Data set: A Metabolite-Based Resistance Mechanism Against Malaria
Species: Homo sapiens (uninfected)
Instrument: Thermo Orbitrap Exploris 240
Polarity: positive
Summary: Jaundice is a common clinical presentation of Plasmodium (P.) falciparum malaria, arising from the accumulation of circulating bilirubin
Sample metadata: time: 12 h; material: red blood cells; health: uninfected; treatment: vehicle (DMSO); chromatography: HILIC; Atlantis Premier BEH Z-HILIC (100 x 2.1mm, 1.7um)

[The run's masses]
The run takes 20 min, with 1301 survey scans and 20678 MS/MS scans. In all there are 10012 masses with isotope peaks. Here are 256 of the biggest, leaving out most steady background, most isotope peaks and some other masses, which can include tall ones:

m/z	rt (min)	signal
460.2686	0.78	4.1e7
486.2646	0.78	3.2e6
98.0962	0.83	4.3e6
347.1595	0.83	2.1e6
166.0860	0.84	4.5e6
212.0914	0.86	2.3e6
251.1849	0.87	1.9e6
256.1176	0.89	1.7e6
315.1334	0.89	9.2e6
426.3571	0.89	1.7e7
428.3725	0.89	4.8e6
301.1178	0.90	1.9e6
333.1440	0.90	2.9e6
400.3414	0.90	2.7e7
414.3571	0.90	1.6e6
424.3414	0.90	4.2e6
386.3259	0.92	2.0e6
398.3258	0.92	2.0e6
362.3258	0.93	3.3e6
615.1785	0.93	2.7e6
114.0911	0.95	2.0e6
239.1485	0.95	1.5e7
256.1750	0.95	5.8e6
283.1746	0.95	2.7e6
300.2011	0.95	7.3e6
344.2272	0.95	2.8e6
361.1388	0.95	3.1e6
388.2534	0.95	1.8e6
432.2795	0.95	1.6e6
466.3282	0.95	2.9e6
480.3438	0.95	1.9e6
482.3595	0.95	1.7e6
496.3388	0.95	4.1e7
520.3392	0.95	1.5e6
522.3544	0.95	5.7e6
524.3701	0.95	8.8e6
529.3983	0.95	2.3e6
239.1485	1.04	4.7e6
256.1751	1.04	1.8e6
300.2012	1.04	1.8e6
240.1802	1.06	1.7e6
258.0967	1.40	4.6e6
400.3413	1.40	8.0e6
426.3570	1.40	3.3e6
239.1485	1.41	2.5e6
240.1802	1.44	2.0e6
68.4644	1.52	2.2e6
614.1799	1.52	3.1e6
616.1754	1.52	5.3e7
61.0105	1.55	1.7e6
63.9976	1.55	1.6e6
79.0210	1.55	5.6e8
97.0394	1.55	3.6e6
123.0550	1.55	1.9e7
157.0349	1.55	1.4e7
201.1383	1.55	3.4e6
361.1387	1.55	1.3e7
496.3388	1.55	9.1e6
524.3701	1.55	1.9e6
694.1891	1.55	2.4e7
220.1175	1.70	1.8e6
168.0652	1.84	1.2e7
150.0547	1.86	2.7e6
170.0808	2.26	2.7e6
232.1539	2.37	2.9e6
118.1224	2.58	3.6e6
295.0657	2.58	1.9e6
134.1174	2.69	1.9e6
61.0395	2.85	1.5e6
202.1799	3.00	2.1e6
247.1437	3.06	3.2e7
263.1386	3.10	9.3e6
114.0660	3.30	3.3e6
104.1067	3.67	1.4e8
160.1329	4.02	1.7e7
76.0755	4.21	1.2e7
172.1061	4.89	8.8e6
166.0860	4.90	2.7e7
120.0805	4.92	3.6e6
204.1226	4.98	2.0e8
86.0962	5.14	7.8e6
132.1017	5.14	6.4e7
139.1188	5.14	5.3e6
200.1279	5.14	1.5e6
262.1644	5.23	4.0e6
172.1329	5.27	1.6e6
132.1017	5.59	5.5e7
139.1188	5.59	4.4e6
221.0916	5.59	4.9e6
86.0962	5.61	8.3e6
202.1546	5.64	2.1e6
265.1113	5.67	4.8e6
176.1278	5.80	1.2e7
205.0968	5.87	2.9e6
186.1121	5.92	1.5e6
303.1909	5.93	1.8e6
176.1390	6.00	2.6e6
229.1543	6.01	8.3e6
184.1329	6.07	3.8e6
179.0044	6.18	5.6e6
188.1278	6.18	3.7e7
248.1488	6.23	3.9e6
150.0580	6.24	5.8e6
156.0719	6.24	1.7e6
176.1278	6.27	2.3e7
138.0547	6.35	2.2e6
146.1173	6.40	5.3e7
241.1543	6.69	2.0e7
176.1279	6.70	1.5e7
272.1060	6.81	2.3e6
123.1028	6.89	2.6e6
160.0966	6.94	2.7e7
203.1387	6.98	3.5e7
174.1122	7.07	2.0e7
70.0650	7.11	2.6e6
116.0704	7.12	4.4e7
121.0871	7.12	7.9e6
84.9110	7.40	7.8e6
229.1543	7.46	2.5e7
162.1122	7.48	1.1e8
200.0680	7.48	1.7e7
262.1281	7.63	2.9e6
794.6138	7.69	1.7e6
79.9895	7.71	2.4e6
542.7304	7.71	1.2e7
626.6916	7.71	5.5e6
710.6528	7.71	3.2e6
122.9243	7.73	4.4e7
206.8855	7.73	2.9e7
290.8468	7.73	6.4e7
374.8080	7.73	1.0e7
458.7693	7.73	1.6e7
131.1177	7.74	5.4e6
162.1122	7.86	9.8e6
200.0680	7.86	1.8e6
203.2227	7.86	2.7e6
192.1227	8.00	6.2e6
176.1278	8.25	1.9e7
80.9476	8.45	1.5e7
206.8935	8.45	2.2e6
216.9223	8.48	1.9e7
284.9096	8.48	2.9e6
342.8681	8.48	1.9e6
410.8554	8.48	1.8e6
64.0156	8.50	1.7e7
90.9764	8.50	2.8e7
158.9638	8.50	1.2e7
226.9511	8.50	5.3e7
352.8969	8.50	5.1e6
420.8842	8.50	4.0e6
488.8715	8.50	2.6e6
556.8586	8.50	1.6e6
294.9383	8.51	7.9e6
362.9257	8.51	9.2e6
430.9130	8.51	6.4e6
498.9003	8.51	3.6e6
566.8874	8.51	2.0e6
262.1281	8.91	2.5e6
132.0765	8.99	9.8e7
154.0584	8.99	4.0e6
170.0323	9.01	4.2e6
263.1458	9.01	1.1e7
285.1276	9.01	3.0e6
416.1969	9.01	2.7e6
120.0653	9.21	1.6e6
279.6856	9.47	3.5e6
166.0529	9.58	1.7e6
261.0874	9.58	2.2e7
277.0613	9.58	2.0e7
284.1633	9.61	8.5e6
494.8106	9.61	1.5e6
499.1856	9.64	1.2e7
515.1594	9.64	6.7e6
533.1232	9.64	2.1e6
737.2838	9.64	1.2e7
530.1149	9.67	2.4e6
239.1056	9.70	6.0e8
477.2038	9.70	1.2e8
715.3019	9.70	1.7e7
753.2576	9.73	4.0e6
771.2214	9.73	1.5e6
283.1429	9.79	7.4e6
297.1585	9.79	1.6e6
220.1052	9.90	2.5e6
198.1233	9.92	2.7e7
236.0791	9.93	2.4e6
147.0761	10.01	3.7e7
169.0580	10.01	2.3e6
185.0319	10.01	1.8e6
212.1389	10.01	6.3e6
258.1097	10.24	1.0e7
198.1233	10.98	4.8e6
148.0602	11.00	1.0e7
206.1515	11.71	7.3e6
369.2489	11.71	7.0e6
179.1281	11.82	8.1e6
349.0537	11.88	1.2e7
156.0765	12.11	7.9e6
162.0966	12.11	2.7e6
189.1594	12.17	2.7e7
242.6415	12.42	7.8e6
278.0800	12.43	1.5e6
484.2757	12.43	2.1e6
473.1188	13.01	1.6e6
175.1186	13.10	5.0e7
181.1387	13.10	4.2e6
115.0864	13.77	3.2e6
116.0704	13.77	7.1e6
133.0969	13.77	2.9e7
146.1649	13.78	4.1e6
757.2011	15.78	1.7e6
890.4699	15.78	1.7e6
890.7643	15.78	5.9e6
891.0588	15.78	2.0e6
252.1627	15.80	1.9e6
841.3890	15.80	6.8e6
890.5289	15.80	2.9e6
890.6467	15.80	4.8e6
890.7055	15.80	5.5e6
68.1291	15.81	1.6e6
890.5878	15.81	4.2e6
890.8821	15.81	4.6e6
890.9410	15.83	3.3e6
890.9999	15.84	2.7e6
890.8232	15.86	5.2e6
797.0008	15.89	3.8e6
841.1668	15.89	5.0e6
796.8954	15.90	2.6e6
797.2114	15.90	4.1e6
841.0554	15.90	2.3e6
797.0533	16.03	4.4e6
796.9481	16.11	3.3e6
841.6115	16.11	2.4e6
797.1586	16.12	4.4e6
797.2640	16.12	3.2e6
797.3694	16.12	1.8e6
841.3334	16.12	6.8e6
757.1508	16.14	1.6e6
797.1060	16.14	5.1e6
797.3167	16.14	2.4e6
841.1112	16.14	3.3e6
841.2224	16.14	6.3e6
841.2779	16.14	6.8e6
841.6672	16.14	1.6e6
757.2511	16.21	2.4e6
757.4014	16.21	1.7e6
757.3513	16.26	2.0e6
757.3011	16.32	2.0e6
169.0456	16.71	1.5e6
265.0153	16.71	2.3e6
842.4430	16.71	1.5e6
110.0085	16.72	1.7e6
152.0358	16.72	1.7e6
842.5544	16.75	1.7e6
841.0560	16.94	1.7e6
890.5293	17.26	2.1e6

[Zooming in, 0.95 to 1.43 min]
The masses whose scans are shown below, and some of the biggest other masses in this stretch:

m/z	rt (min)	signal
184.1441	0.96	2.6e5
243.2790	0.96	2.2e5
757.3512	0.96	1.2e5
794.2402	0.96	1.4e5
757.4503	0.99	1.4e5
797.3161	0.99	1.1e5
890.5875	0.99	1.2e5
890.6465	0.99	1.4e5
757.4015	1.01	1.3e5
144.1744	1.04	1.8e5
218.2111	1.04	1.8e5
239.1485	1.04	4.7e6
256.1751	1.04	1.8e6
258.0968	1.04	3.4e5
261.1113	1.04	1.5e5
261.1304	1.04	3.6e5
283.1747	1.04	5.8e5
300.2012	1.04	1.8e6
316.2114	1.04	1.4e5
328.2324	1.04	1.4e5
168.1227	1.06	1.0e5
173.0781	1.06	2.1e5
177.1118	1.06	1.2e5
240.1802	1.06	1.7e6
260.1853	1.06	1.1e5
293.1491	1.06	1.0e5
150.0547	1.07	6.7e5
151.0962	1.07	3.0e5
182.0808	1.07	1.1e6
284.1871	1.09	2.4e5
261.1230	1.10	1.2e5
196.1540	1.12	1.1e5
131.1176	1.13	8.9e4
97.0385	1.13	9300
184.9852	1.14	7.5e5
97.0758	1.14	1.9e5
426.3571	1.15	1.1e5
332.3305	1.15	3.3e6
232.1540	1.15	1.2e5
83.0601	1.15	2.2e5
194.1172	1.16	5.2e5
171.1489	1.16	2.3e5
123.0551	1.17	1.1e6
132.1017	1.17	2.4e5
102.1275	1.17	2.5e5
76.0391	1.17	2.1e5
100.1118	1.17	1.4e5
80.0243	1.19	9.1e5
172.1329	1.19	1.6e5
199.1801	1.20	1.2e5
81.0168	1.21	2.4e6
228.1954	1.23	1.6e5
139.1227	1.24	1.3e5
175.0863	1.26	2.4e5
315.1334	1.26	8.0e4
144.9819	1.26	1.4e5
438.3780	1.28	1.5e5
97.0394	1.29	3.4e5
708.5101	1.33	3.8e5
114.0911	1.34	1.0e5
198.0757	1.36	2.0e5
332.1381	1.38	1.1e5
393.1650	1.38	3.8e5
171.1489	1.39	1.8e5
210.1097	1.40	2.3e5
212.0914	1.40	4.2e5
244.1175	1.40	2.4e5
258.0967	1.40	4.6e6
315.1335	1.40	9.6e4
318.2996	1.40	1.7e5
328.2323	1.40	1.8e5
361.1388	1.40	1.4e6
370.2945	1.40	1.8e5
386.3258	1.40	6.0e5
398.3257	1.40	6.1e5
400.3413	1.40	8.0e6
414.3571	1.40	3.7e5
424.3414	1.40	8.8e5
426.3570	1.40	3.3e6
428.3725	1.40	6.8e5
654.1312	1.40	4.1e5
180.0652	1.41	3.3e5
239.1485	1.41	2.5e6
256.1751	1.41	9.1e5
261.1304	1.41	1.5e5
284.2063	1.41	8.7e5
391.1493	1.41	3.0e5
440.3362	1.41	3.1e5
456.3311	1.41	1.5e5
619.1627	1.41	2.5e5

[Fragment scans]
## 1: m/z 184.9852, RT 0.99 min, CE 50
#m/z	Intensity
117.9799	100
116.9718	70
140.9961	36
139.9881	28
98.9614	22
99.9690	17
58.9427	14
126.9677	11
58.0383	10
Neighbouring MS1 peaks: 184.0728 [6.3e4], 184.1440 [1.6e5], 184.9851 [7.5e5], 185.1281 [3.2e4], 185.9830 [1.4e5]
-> Likely inorganic or metal-containing ion. Estimated probability 0.80.

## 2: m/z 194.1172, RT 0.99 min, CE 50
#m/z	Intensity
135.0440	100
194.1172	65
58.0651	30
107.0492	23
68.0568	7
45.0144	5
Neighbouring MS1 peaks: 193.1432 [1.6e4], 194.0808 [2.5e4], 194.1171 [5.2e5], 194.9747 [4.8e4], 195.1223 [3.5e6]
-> Losses from the precursor: C3H9N to 135.0440. Fragments with one fitting formula: 107.0492 C7H7O+, 58.0651 C3H8N+. Formula: undetermined. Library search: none.

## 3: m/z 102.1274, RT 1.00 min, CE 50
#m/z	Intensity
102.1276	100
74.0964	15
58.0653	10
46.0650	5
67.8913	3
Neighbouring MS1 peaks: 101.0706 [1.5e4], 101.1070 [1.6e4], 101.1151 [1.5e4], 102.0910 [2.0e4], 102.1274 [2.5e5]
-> Tentatively Triethylamine, CCN(CC)CC or a related isomer (C6H15N, [M+H]+). Estimated probability 0.51.
Structure candidates for C6H15N [M+H]+, most likely first:
  0.48 Triethylamine, CCN(CC)CC
  0.52 something else
Peak assignments:
  46.0650: C2H8N+ (loss of C4H8)
  58.0653: C3H8N+ (loss of C3H8)
  74.0964: C4H12N+ (loss of C2H4)
  102.1276: C6H16N+ (precursor)

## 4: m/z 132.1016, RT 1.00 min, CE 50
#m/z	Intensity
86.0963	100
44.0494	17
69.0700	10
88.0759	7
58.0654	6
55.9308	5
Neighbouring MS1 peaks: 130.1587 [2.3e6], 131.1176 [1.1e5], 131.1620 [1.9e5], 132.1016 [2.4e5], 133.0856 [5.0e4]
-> [M+H]+ of C6H13NO2; probably Leucine, CC(C)CC(N)C(=O)O or a near isomer. Estimated probability 0.77.
Structure candidates for C6H13NO2 [M+H]+, most likely first:
  0.40 Leucine, CC(C)CC(N)C(=O)O
  0.60 something else
Peak assignments:
  44.0494: C2H6N+ (loss of C4H8O2)
  58.0654: C3H8N+ (loss of C3H6O2)
  69.0700: C5H9+ (loss of CH5NO2)
  86.0963: C5H12N+ (loss of CH2O2)
  88.0759: C4H10NO+ (loss of C2H4O)

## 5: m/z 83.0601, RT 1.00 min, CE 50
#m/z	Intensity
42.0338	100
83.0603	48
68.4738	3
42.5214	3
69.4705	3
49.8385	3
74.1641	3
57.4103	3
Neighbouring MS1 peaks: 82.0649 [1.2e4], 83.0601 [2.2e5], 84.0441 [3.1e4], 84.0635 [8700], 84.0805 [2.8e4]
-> The ion is C4H7N2+. This scan alone may not settle the call. Estimated probability 0.98.
Peak assignments:
  42.0338: C2H4N+ (loss of C2H3N)
  83.0603: C4H7N2+ (precursor)

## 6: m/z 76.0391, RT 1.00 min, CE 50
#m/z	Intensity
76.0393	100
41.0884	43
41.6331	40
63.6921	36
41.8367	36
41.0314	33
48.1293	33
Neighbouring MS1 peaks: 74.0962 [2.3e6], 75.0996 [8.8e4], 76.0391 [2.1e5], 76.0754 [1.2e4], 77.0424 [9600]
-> Ion formula probably C2H6NO2+. This scan alone may not settle the call. Much of the strong signal is not assigned to this ion.

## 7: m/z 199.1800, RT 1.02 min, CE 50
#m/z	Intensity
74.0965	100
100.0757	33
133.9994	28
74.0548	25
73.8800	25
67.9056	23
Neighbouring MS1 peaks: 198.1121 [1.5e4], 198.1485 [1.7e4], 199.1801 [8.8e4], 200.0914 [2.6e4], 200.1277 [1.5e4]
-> Ion formula probably C11H23N2O+. Estimated probability 0.52.
Structure candidates for C11H22N2O [M+H]+, most likely first:
  0.27 3-cyclohexyl-1,1-diethylurea, CCN(CC)C(=O)NC1CCCCC1
  0.73 something else
Peak assignments:
  74.0965: C4H12N+
  100.0757: C5H10NO+ (loss of C6H13N)

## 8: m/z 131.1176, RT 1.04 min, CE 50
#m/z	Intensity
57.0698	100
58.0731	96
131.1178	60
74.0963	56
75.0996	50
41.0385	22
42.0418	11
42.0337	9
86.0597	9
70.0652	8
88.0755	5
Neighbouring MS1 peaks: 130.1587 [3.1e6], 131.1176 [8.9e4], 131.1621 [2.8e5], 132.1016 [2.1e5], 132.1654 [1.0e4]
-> Likely formula C6H14N2O ([M+H]+, ion C6H15N2O+). Estimated probability 0.88. The spectrum may be mixed.
Peak assignments:
  41.0385: C3H5+ (loss of C3H10N2O)
  42.0337: C2H4N+ (loss of C4H11NO)
  57.0698: C4H9+ (loss of C2H6N2O)
  70.0652: C4H8N+ (loss of C2H7NO)
  74.0963: C4H12N+ (loss of C2H3NO)
  86.0597: C4H8NO+ (loss of C2H7N)
  88.0755: C4H10NO+ (loss of C2H5N)
  131.1178: C6H15N2O+ (precursor)

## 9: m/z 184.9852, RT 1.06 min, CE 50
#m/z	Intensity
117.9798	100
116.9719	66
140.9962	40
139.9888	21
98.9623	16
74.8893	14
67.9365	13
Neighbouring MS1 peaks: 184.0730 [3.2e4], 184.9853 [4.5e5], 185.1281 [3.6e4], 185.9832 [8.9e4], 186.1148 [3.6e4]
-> Likely inorganic or metal-containing ion. Estimated probability 0.80.

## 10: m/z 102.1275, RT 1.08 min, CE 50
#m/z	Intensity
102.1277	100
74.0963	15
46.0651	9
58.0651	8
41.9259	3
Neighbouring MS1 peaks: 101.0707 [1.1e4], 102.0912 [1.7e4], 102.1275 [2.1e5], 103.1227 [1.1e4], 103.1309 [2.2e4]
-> Tentatively Triethylamine, CCN(CC)CC or a related isomer (C6H15N, [M+H]+). Estimated probability 0.51.
Structure candidates for C6H15N [M+H]+, most likely first:
  0.48 Triethylamine, CCN(CC)CC
  0.52 something else
Peak assignments:
  46.0651: C2H8N+ (loss of C4H8)
  58.0651: C3H8N+ (loss of C3H8)
  74.0963: C4H12N+ (loss of C2H4)
  102.1277: C6H16N+ (precursor)

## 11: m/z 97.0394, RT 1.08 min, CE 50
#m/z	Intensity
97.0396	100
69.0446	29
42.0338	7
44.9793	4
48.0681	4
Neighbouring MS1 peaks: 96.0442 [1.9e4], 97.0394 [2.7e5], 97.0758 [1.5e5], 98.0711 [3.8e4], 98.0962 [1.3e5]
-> Likely formula C4H4N2O ([M+H]+, ion C4H5N2O+). Estimated probability 0.86.
Structure candidates for C4H4N2O [M+H]+, most likely first:
  0.32 Pyrimidone, Oc1ncccn1
  0.68 something else
Peak assignments:
  42.0338: C2H4N+ (loss of C2HNO)
  69.0446: C3H5N2+ (loss of CO)
  97.0396: C4H5N2O+ (precursor)

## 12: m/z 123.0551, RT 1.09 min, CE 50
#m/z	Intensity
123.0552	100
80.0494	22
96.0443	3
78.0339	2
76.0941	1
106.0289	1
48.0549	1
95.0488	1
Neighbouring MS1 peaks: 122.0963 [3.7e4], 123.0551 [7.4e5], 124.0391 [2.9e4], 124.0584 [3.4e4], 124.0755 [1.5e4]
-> [M+H]+ of C6H6N2O; probably Nicotinamide, NC(=O)c1cccnc1 or a near isomer. Estimated probability 0.72. Likely class: Pyridines and derivatives.
Structure candidates for C6H6N2O [M+H]+, most likely first:
  0.44 Nicotinamide, NC(=O)c1cccnc1
  0.56 something else
Peak assignments:
  78.0339: C5H4N+ (loss of CH3NO)
  80.0494: C5H6N+ (loss of HNCO)
  96.0443: C5H6NO+ (loss of HCN)
  106.0289: C6H4NO+ (loss of NH3)
  123.0552: C6H7N2O+ (precursor)

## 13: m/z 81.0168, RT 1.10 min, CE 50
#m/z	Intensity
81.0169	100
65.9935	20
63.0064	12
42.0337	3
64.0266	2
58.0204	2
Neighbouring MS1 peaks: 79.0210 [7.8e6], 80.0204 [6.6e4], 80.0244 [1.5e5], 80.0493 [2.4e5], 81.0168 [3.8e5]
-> Losses from the precursor: H2O to 63.0064. Fragments with one fitting formula: 42.0337 C2H4N+. Formula: undetermined. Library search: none.

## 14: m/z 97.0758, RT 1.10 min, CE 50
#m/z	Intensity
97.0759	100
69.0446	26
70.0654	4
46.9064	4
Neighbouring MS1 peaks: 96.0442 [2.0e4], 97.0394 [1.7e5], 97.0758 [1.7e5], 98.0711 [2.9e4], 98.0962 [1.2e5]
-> Likely formula C5H8N2 ([M+H]+, ion C5H9N2+). Estimated probability 0.79. The spectrum may be mixed.
Peak assignments:
  69.0446: C3H5N2+ (loss of C2H4)
  70.0654: C4H8N+ (loss of HCN)
  97.0759: C5H9N2+ (precursor)

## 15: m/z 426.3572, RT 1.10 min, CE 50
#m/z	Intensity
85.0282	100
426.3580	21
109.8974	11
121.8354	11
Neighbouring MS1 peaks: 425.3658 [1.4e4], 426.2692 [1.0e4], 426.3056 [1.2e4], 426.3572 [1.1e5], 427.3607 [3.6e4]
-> Ion formula probably C25H48NO4+. Estimated probability 0.83.
Peak assignments:
  85.0282: C4H5O2+
  426.3580: C25H48NO4+ (precursor)

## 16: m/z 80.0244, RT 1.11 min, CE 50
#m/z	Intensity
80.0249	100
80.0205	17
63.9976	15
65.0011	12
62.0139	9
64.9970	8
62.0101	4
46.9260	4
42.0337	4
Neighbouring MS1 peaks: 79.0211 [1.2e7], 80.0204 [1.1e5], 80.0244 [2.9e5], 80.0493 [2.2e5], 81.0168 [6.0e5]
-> The ion is C2H7OS+. The selected precursor is its M+1 isotope peak. The spectrum may be mixed.

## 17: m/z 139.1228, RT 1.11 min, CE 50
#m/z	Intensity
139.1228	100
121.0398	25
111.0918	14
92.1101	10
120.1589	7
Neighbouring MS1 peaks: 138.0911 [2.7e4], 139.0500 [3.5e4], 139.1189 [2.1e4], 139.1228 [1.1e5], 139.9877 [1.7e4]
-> The ion is C8H15N2+. This scan alone may not settle the call.

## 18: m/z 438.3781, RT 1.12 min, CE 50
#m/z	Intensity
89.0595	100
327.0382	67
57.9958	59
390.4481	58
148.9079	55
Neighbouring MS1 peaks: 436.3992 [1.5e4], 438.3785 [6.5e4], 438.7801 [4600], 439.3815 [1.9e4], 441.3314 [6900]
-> The ion is C23H52NO6+. This scan alone may not settle the call. Much of the strong signal is not assigned to this ion.

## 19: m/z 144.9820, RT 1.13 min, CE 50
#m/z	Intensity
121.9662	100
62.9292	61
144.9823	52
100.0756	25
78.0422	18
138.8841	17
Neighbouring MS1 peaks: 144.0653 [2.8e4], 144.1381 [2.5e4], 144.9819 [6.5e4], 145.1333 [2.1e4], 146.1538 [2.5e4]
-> Likely inorganic or metal-containing ion. Estimated probability 0.65.

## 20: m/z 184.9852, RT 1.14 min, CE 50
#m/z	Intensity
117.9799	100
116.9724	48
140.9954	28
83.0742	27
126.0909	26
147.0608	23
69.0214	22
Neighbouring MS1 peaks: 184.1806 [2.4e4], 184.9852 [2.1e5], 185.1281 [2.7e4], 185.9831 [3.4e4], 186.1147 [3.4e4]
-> Likely inorganic or metal-containing ion. This scan alone may not settle the call. Estimated probability 0.78.

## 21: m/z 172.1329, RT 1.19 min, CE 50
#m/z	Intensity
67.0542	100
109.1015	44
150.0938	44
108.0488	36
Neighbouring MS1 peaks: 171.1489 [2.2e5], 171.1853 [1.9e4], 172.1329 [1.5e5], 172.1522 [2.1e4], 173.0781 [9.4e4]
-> The ion is C9H18NO2+. Estimated probability 0.99.
Peak assignments:
  67.0542: C5H7+
  109.1015: C8H13+ (loss of CH5NO2)

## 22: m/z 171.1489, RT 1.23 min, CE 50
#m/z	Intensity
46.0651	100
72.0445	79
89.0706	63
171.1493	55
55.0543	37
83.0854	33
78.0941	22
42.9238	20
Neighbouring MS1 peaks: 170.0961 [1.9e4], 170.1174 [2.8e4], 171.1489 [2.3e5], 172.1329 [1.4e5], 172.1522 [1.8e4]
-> Best structure, with high confidence: 3-Cyclohexyl-1,1-dimethylurea, CN(C)C(=O)NC1CCCCC1 (C9H18N2O, [M+H]+). Estimated probability 0.92. Likely class: Organic carbonic acids and derivatives.
Structure candidates for C9H18N2O [M+H]+, most likely first:
  0.92 3-Cyclohexyl-1,1-dimethylurea, CN(C)C(=O)NC1CCCCC1
  0.08 something else
Peak assignments:
  46.0651: C2H8N+
  55.0543: C4H7+
  72.0445: C3H6NO+ (loss of C6H13N)
  83.0854: C6H11+ from *C1CCCCC1
  89.0706: C3H9N2O+ (loss of C6H10)
  171.1493: C9H19N2O+ (precursor)

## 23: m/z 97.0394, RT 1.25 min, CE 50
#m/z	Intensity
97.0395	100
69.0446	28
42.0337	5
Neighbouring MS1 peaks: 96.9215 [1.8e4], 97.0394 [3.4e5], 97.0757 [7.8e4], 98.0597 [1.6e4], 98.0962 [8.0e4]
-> Likely formula C4H4N2O ([M+H]+, ion C4H5N2O+). Estimated probability 0.98.
Structure candidates for C4H4N2O [M+H]+, most likely first:
  0.49 1H-imidazole-5-carbaldehyde, O=Cc1cnc[nH]1
  0.51 something else
Peak assignments:
  42.0337: C2H4N+ (loss of C2HNO)
  69.0446: C3H5N2+ (loss of CO)
  97.0395: C4H5N2O+ (precursor)

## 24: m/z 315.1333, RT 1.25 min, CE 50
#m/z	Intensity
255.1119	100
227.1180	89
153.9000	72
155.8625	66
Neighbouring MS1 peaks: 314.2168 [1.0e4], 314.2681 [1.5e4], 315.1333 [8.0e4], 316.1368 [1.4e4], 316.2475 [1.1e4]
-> The ion is C17H19N2O4+. Estimated probability 0.95.
Structure candidates for C17H18N2O4 [M+H]+, most likely first:
  0.34 DMCM, CCc1c(C(=O)OC)ncc2[nH]c3cc(OC)c(OC)cc3c12
  0.04 CC(=O)OC1CCn2c3c(c(C)c21)C(=O)C(N1CC1)=C(C)C3=O
  0.62 something else
Peak assignments:
  227.1180: C14H15N2O+ (loss of C3H4O3)
  255.1119: C15H15N2O2+ (loss of C2H4O2)

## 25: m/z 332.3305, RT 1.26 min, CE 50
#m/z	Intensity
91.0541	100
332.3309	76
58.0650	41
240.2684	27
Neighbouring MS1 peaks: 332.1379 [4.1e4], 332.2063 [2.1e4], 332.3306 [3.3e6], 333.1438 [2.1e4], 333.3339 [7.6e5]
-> Benzyl-dimethyl-tetradecylammonium, CCCCCCCCCCCCCC[N+](C)(C)Cc1ccccc1 or a close isomer (C23H42N, [M]+). Estimated probability 0.97.
Peak assignments:
  58.0650: C3H8N+
  91.0541: C7H7+
  240.2684: C16H34N+ (loss of C7H8)
  332.3309: C23H42N+ (precursor)

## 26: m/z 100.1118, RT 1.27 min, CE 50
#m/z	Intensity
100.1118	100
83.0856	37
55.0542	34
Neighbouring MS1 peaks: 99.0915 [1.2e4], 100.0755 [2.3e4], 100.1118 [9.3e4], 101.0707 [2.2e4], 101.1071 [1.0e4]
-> The ion is C6H14N+. Estimated probability 1.00.
Peak assignments:
  55.0542: C4H7+ (loss of C2H7N)
  83.0856: C6H11+ (loss of NH3)
  100.1118: C6H14N+ (precursor)

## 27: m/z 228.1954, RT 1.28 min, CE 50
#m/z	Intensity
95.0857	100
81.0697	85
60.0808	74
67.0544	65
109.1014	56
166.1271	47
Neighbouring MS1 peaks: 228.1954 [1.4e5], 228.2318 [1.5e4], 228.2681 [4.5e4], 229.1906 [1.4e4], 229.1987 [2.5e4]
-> The ion is C13H26NO2+. Estimated probability 1.00.
Peak assignments:
  67.0544: C5H7+
  81.0697: C6H9+
  95.0857: C7H11+
  109.1014: C8H13+

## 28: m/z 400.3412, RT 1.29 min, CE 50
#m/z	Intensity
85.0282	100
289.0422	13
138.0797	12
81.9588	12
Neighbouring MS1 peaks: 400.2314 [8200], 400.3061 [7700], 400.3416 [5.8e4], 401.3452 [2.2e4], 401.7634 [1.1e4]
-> The ion is C23H46NO4+. Estimated probability 0.92.
Peak assignments:
  85.0282: C4H5O2+

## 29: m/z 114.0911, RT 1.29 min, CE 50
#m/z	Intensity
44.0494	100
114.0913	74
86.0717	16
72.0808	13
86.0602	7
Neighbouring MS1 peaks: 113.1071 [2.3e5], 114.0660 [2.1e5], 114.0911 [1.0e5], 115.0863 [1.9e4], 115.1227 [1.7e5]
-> The ion is C6H12NO+. Estimated probability 0.99.
Peak assignments:
  44.0494: C2H6N+ (loss of C4H6O)
  72.0808: C4H10N+ (loss of C2H2O)
  86.0602: C4H8NO+ (loss of C2H4)
  114.0913: C6H12NO+ (precursor)

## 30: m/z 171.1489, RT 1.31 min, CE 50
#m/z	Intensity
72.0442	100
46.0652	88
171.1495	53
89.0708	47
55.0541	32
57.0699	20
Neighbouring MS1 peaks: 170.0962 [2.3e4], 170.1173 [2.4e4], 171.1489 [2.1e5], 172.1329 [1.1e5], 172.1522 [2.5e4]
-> Likely formula C9H18N2O ([M+H]+, ion C9H19N2O+). Estimated probability 0.99.
Structure candidates for C9H18N2O [M+H]+, most likely first:
  0.19 3-Cyclohexyl-1,1-dimethylurea, CN(C)C(=O)NC1CCCCC1
  0.81 something else
Peak assignments:
  46.0652: C2H8N+
  55.0541: C4H7+
  57.0699: C4H9+
  72.0442: C3H6NO+ (loss of C6H13N)
  89.0708: C3H9N2O+ (loss of C6H10)
  171.1495: C9H19N2O+ (precursor)

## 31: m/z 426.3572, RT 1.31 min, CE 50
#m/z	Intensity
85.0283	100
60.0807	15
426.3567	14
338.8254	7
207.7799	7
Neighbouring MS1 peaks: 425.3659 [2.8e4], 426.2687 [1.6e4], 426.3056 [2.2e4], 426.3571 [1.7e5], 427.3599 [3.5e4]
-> The ion is C25H48NO4+. Estimated probability 0.99. Likely class: Fatty Acyls.
Peak assignments:
  60.0807: C3H10N+
  85.0283: C4H5O2+
  426.3567: C25H48NO4+ (precursor)

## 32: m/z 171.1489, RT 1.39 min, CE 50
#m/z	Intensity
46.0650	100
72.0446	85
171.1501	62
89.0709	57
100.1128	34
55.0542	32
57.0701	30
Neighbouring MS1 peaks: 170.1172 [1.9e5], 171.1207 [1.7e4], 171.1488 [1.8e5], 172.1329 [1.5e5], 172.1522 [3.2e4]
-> Likely formula C9H18N2O ([M+H]+, ion C9H19N2O+). Estimated probability 0.97.
Structure candidates for C9H18N2O [M+H]+, most likely first:
  0.19 3-Cyclohexyl-1,1-dimethylurea, CN(C)C(=O)NC1CCCCC1
  0.81 something else
Peak assignments:
  46.0650: C2H8N+
  55.0542: C4H7+
  57.0701: C4H9+
  72.0446: C3H6NO+ (loss of C6H13N)
  89.0709: C3H9N2O+ (loss of C6H10)
  100.1128: C6H14N+ (loss of C3H5NO)
  171.1501: C9H19N2O+ (precursor)

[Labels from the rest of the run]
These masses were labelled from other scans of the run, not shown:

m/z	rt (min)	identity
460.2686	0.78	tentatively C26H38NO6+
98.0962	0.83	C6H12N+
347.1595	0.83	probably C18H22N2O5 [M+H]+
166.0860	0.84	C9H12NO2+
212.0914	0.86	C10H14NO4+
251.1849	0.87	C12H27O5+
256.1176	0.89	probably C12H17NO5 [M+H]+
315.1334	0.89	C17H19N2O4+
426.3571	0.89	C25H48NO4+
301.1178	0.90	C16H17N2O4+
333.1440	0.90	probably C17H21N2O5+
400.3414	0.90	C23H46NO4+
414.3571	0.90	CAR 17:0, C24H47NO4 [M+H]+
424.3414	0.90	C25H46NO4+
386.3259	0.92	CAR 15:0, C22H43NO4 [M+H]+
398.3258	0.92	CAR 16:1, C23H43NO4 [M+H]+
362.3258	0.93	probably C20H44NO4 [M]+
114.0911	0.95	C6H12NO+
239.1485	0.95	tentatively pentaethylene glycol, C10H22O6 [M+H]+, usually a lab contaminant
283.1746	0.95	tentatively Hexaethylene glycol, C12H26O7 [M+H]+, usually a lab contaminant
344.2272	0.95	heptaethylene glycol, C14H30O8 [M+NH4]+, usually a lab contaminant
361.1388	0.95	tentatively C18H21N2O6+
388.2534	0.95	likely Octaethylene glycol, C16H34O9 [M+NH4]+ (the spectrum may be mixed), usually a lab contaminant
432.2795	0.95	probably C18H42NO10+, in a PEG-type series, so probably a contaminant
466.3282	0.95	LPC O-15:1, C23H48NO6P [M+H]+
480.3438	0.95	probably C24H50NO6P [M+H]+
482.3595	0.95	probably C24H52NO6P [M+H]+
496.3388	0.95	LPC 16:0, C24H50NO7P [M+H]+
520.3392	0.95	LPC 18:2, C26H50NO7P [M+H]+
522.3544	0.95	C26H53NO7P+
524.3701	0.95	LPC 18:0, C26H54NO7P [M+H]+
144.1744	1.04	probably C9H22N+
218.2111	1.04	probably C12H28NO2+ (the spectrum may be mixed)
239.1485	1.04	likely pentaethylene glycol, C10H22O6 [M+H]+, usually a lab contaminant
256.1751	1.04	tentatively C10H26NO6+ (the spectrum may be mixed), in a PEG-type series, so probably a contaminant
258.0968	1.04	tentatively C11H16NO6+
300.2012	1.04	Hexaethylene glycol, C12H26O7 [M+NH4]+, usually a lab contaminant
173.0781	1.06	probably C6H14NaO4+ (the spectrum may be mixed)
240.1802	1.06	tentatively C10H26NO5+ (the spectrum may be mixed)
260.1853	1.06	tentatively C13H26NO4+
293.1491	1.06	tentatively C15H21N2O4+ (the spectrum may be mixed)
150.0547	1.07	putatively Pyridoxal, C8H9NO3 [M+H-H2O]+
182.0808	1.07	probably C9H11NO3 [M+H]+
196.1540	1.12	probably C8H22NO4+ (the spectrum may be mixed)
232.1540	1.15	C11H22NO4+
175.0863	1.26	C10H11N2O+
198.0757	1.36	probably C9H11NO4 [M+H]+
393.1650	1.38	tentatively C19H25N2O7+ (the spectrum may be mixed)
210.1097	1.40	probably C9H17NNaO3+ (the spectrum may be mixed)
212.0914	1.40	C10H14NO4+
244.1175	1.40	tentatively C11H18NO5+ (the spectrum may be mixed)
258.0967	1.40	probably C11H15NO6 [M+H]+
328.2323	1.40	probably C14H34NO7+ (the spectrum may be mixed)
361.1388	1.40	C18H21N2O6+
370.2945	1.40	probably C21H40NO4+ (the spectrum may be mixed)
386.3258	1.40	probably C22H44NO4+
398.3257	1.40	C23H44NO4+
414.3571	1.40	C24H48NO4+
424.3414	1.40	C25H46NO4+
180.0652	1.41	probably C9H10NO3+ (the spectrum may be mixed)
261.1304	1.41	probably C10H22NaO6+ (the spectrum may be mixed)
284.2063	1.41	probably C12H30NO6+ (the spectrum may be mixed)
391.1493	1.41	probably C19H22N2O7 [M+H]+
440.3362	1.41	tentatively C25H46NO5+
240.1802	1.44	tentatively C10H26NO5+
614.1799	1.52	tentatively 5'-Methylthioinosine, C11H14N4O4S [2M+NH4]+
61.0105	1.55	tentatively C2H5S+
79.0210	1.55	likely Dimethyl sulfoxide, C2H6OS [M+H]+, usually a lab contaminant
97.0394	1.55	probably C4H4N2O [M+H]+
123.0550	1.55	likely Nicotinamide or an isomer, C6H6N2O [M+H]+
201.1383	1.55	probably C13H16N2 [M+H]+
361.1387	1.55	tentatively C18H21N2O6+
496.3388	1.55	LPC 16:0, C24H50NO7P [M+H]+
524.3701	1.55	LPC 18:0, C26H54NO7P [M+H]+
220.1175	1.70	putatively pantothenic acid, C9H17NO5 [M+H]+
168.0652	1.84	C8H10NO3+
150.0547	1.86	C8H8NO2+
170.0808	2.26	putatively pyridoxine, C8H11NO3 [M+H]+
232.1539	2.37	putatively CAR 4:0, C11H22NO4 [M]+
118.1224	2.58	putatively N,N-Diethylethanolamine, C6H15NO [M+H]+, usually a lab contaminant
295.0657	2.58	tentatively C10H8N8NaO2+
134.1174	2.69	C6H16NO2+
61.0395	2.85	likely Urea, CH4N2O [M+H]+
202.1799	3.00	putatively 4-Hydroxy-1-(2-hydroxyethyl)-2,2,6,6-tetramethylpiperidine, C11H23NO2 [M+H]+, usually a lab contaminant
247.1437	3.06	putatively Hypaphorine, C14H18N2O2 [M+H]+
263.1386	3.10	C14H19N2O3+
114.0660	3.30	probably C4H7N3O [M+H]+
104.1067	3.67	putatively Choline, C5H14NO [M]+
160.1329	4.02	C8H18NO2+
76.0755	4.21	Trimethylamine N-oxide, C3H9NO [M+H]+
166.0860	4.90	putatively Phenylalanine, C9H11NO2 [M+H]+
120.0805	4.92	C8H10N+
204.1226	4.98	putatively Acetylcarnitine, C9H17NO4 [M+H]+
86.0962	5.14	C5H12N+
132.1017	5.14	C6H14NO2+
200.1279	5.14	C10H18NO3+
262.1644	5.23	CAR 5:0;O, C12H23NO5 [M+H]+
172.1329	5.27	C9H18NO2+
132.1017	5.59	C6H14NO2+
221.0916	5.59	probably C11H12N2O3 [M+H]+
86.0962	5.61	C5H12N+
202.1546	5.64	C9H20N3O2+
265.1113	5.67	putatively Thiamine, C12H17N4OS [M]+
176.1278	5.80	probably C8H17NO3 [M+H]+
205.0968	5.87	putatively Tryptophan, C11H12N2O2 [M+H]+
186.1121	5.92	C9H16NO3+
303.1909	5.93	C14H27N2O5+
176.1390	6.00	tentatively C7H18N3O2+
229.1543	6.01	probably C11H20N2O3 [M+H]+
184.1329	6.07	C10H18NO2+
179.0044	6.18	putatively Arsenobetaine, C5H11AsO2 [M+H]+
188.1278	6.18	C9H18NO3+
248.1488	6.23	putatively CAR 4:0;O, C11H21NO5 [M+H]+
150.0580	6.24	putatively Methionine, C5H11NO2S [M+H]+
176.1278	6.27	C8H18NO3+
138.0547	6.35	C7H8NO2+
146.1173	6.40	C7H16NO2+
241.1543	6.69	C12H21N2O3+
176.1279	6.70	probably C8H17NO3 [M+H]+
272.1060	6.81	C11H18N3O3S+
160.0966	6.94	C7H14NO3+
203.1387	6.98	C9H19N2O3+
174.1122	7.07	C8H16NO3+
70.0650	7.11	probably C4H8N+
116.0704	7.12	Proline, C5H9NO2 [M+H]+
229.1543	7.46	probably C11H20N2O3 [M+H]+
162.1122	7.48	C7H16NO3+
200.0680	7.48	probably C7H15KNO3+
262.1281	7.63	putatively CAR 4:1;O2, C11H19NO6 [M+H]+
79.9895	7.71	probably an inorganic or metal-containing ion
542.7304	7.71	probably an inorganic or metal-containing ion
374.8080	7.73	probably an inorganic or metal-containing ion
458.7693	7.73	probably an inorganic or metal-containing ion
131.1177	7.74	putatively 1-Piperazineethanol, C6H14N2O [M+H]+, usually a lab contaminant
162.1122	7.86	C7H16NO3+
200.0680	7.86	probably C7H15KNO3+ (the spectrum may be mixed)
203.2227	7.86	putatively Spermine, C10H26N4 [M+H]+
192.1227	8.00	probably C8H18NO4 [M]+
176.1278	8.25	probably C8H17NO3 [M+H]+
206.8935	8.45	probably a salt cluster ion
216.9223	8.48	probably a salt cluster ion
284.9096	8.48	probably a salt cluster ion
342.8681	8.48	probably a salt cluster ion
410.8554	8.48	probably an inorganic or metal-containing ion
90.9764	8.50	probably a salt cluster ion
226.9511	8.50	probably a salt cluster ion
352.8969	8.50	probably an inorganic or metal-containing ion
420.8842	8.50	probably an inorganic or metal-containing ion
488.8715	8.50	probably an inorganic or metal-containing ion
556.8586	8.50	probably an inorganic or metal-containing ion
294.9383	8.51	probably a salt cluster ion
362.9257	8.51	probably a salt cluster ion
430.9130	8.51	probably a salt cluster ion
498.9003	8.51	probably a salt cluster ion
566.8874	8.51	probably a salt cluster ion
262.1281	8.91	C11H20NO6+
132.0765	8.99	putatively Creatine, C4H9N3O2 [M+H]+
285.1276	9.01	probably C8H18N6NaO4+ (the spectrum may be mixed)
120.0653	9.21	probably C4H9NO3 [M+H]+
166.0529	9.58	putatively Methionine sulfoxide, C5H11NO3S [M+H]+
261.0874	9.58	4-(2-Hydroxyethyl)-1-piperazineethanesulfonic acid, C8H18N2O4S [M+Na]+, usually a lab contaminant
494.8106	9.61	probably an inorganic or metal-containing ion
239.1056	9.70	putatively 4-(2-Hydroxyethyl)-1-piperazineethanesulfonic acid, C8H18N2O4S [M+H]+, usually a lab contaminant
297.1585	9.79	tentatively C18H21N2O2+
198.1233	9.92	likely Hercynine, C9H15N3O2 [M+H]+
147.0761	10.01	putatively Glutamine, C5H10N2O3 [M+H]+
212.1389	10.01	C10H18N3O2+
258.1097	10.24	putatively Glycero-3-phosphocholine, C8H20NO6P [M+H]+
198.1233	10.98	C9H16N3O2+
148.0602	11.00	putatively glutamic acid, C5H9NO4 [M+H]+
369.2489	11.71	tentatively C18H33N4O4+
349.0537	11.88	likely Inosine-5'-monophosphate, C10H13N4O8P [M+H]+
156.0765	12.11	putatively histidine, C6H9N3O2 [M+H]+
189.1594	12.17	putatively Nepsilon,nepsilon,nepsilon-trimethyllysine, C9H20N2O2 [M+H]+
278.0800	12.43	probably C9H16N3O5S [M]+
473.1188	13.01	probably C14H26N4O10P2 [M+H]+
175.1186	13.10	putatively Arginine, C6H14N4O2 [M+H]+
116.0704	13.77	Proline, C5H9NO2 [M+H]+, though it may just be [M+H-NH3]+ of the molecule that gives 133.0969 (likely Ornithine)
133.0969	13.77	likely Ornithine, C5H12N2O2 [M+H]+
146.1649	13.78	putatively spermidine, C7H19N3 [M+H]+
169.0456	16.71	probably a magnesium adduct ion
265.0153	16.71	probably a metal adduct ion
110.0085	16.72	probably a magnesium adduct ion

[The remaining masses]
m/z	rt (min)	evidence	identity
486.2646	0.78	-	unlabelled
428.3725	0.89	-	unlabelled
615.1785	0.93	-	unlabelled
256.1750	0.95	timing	probably [M+NH4]+ of the molecule that gives 239.1485 (tentatively pentaethylene glycol), usually a lab contaminant
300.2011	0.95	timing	probably [M+NH4]+ of the molecule that gives 283.1746 (tentatively Hexaethylene glycol), usually a lab contaminant
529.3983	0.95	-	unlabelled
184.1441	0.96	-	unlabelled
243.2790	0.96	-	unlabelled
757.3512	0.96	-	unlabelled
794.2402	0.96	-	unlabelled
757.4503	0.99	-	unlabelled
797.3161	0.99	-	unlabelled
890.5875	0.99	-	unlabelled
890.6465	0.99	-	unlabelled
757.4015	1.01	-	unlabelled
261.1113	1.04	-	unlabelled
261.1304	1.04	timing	probably [M+Na]+ of the molecule that gives 239.1485 (likely pentaethylene glycol), usually a lab contaminant
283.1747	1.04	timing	probably [M+H]+ of the molecule that gives 300.2012 (Hexaethylene glycol), usually a lab contaminant
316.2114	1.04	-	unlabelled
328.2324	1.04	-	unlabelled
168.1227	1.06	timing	probably [M+NH4]+ of the molecule that gives 173.0781 (C6H14O4)
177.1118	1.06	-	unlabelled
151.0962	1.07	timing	probably [M+H]+ of the molecule that gives 173.0781 (C6H14O4)
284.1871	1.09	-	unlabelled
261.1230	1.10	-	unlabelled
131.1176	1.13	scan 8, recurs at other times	probably C6H14N2O [M+H]+ (the spectrum may be mixed) (perhaps background, or a peak's tail)
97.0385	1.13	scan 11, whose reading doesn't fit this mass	unlabelled
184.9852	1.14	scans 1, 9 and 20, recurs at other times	probably an inorganic or metal-containing ion (perhaps background, or a peak's tail)
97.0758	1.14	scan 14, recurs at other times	probably C5H8N2 [M+H]+ (the spectrum may be mixed) (perhaps background, or a peak's tail)
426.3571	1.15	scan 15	tentatively C25H48NO4+
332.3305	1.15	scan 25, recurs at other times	Benzyl-dimethyl-tetradecylammonium or an isomer, C23H42N [M]+, usually a lab contaminant (perhaps background, or a peak's tail)
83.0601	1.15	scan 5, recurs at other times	probably C4H7N2+ (perhaps background, or a peak's tail)
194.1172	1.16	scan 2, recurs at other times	unlabelled (perhaps background, or a peak's tail)
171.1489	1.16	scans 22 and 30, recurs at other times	3-Cyclohexyl-1,1-dimethylurea, C9H18N2O [M+H]+ (perhaps background, or a peak's tail)
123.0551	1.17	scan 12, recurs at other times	likely Nicotinamide or an isomer, C6H6N2O [M+H]+ (perhaps background, or a peak's tail)
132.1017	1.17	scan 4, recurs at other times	likely Leucine or an isomer, C6H13NO2 [M+H]+ (perhaps background, or a peak's tail)
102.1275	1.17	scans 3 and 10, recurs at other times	tentatively Triethylamine or an isomer, C6H15N [M+H]+, usually a lab contaminant (perhaps background, or a peak's tail)
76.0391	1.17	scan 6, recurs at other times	tentatively C2H6NO2+ (the spectrum may be mixed) (perhaps background, or a peak's tail)
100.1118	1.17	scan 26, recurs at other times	C6H14N+ (perhaps background, or a peak's tail)
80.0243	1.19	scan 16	perhaps an isotope peak of C2H7OS+
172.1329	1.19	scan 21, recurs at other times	C9H18NO2+ (perhaps background, or a peak's tail)
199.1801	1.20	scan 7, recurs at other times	tentatively C11H23N2O+ (perhaps background, or a peak's tail)
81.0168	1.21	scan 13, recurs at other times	unlabelled (perhaps background, or a peak's tail)
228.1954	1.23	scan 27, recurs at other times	C13H26NO2+ (perhaps background, or a peak's tail)
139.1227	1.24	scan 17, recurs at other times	probably C8H15N2+ (perhaps background, or a peak's tail)
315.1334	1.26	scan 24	C17H19N2O4+
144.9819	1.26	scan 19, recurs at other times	probably an inorganic or metal-containing ion (perhaps background, or a peak's tail)
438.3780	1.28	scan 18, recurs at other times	probably C23H52NO6+ (the spectrum may be mixed) (perhaps background, or a peak's tail)
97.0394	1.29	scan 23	probably C4H4N2O [M+H]+
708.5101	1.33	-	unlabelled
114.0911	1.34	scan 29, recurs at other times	C6H12NO+ (perhaps background, or a peak's tail)
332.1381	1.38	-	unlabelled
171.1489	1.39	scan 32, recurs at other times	probably C9H18N2O [M+H]+ (perhaps background, or a peak's tail)
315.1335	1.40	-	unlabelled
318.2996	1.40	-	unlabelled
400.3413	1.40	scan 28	C23H46NO4+
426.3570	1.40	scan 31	C25H48NO4+
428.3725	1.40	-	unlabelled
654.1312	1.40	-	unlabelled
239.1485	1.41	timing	probably [M+H]+ of the molecule that gives 261.1304 (C10H22O6)
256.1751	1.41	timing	probably [M+NH4]+ of the molecule that gives 261.1304 (C10H22O6)
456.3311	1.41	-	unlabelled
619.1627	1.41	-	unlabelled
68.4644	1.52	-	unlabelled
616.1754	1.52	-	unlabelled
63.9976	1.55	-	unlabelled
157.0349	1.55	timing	probably [2M+H]+ of the molecule that gives 79.0210 (likely Dimethyl sulfoxide), usually a lab contaminant
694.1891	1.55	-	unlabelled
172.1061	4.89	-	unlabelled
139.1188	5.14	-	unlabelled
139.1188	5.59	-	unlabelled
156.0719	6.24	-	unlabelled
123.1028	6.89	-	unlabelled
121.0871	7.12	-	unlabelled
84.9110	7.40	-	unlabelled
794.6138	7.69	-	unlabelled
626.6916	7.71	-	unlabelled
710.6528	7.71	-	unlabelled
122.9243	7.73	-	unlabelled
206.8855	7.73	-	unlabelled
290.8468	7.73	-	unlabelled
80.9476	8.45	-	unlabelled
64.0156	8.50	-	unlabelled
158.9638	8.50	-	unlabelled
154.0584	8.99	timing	probably [M+Na]+ of the molecule that gives 132.0765 (putatively Creatine)
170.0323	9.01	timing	probably [M+K]+ of the molecule that gives 132.0765 (putatively Creatine)
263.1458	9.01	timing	probably [2M+H]+ of the molecule that gives 132.0765 (putatively Creatine)
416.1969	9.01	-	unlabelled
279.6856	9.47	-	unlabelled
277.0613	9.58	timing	probably [M+K]+ of the molecule that gives 261.0874 (C8H18N2O4S), usually a lab contaminant
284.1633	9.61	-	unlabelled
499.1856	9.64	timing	probably [2M+Na]+ of the molecule that gives 261.0874 (C8H18N2O4S), usually a lab contaminant
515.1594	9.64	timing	probably [2M+K]+ of the molecule that gives 261.0874 (C8H18N2O4S), usually a lab contaminant
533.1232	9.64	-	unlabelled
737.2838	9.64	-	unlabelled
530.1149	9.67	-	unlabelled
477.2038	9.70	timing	probably [2M+H]+ of the molecule that gives 239.1056 (C8H18N2O4S), usually a lab contaminant
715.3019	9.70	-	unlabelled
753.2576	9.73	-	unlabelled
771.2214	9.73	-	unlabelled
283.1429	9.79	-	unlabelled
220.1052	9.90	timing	probably [M+Na]+ of the molecule that gives 198.1233 (likely Hercynine)
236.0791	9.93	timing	probably [M+K]+ of the molecule that gives 198.1233 (likely Hercynine)
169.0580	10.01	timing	probably [M+Na]+ of the molecule that gives 147.0761 (putatively Glutamine)
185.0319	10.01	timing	probably [M+K]+ of the molecule that gives 147.0761 (putatively Glutamine)
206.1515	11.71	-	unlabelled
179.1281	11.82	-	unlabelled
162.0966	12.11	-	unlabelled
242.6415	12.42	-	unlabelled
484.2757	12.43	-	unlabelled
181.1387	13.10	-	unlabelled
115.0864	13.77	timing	probably [M+H-H2O]+ of the molecule that gives 133.0969 (likely Ornithine)
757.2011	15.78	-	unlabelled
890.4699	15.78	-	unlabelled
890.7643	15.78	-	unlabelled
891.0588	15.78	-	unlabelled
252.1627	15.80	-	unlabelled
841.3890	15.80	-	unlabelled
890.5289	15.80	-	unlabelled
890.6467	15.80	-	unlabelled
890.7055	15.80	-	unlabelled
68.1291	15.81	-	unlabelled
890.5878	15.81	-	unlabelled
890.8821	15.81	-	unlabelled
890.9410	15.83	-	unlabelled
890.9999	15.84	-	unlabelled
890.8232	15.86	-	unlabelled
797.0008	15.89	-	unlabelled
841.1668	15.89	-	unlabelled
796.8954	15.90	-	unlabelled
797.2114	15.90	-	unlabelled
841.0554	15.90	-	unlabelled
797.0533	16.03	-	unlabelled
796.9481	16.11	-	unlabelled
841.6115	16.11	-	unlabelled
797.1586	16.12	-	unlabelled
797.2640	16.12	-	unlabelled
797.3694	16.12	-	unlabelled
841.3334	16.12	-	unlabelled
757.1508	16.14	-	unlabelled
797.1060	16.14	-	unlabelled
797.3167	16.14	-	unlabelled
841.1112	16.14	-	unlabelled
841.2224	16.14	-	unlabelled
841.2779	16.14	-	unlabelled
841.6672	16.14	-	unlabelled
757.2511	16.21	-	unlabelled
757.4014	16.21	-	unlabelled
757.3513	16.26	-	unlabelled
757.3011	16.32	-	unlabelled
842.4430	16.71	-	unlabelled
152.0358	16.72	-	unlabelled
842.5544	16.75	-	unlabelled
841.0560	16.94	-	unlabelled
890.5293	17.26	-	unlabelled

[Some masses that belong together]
- At 0.95 min, 2 masses probably come from one molecule, tentatively pentaethylene glycol (C10H22O6), usually a lab contaminant: 239.1485 [M+H]+ and 256.1750 [M+NH4]+.
- At 0.95 min, 2 masses probably come from one molecule, tentatively Hexaethylene glycol (C12H26O7), usually a lab contaminant: 283.1746 [M+H]+ and 300.2011 [M+NH4]+.
- At 1.04 min, 2 masses probably come from one molecule, likely pentaethylene glycol (C10H22O6), usually a lab contaminant: 239.1485 [M+H]+ and 261.1304 [M+Na]+.
- At 1.04 min, 2 masses probably come from one molecule, Hexaethylene glycol (C12H26O7), usually a lab contaminant: 300.2012 [M+NH4]+ and 283.1747 [M+H]+.
- At 1.06 min, 3 masses probably come from one molecule, C6H14O4: 173.0781 [M+Na]+, 151.0962 [M+H]+ and 168.1227 [M+NH4]+.
- At 1.41 min, 3 masses probably come from one molecule, C10H22O6: 261.1304 [M+Na]+, 239.1485 [M+H]+ and 256.1751 [M+NH4]+.
- At 1.55 min, 2 masses probably come from one molecule, likely Dimethyl sulfoxide (C2H6OS), usually a lab contaminant: 79.0210 [M+H]+ and 157.0349 [2M+H]+.
- At 8.99 min, 4 masses probably come from one molecule, putatively Creatine (C4H9N3O2): 132.0765 [M+H]+, 154.0584 [M+Na]+, 170.0323 [M+K]+ and 263.1458 [2M+H]+.
- At 9.58 min, 4 masses probably come from one molecule, 4-(2-Hydroxyethyl)-1-piperazineethanesulfonic acid (C8H18N2O4S), usually a lab contaminant: 261.0874 [M+Na]+, 277.0613 [M+K]+, 499.1856 [2M+Na]+ and 515.1594 [2M+K]+.
- At 9.70 min, 2 masses probably come from one molecule, putatively 4-(2-Hydroxyethyl)-1-piperazineethanesulfonic acid (C8H18N2O4S), usually a lab contaminant: 239.1056 [M+H]+ and 477.2038 [2M+H]+.
- At 9.92 min, 3 masses probably come from one molecule, likely Hercynine (C9H15N3O2): 198.1233 [M+H]+, 220.1052 [M+Na]+ and 236.0791 [M+K]+.
- At 10.01 min, 3 masses probably come from one molecule, putatively Glutamine (C5H10N2O3): 147.0761 [M+H]+, 169.0580 [M+Na]+ and 185.0319 [M+K]+.
- At 13.77 min, 2 masses probably come from one molecule, likely Ornithine (C5H12N2O2): 133.0969 [M+H]+ and 115.0864 [M+H-H2O]+.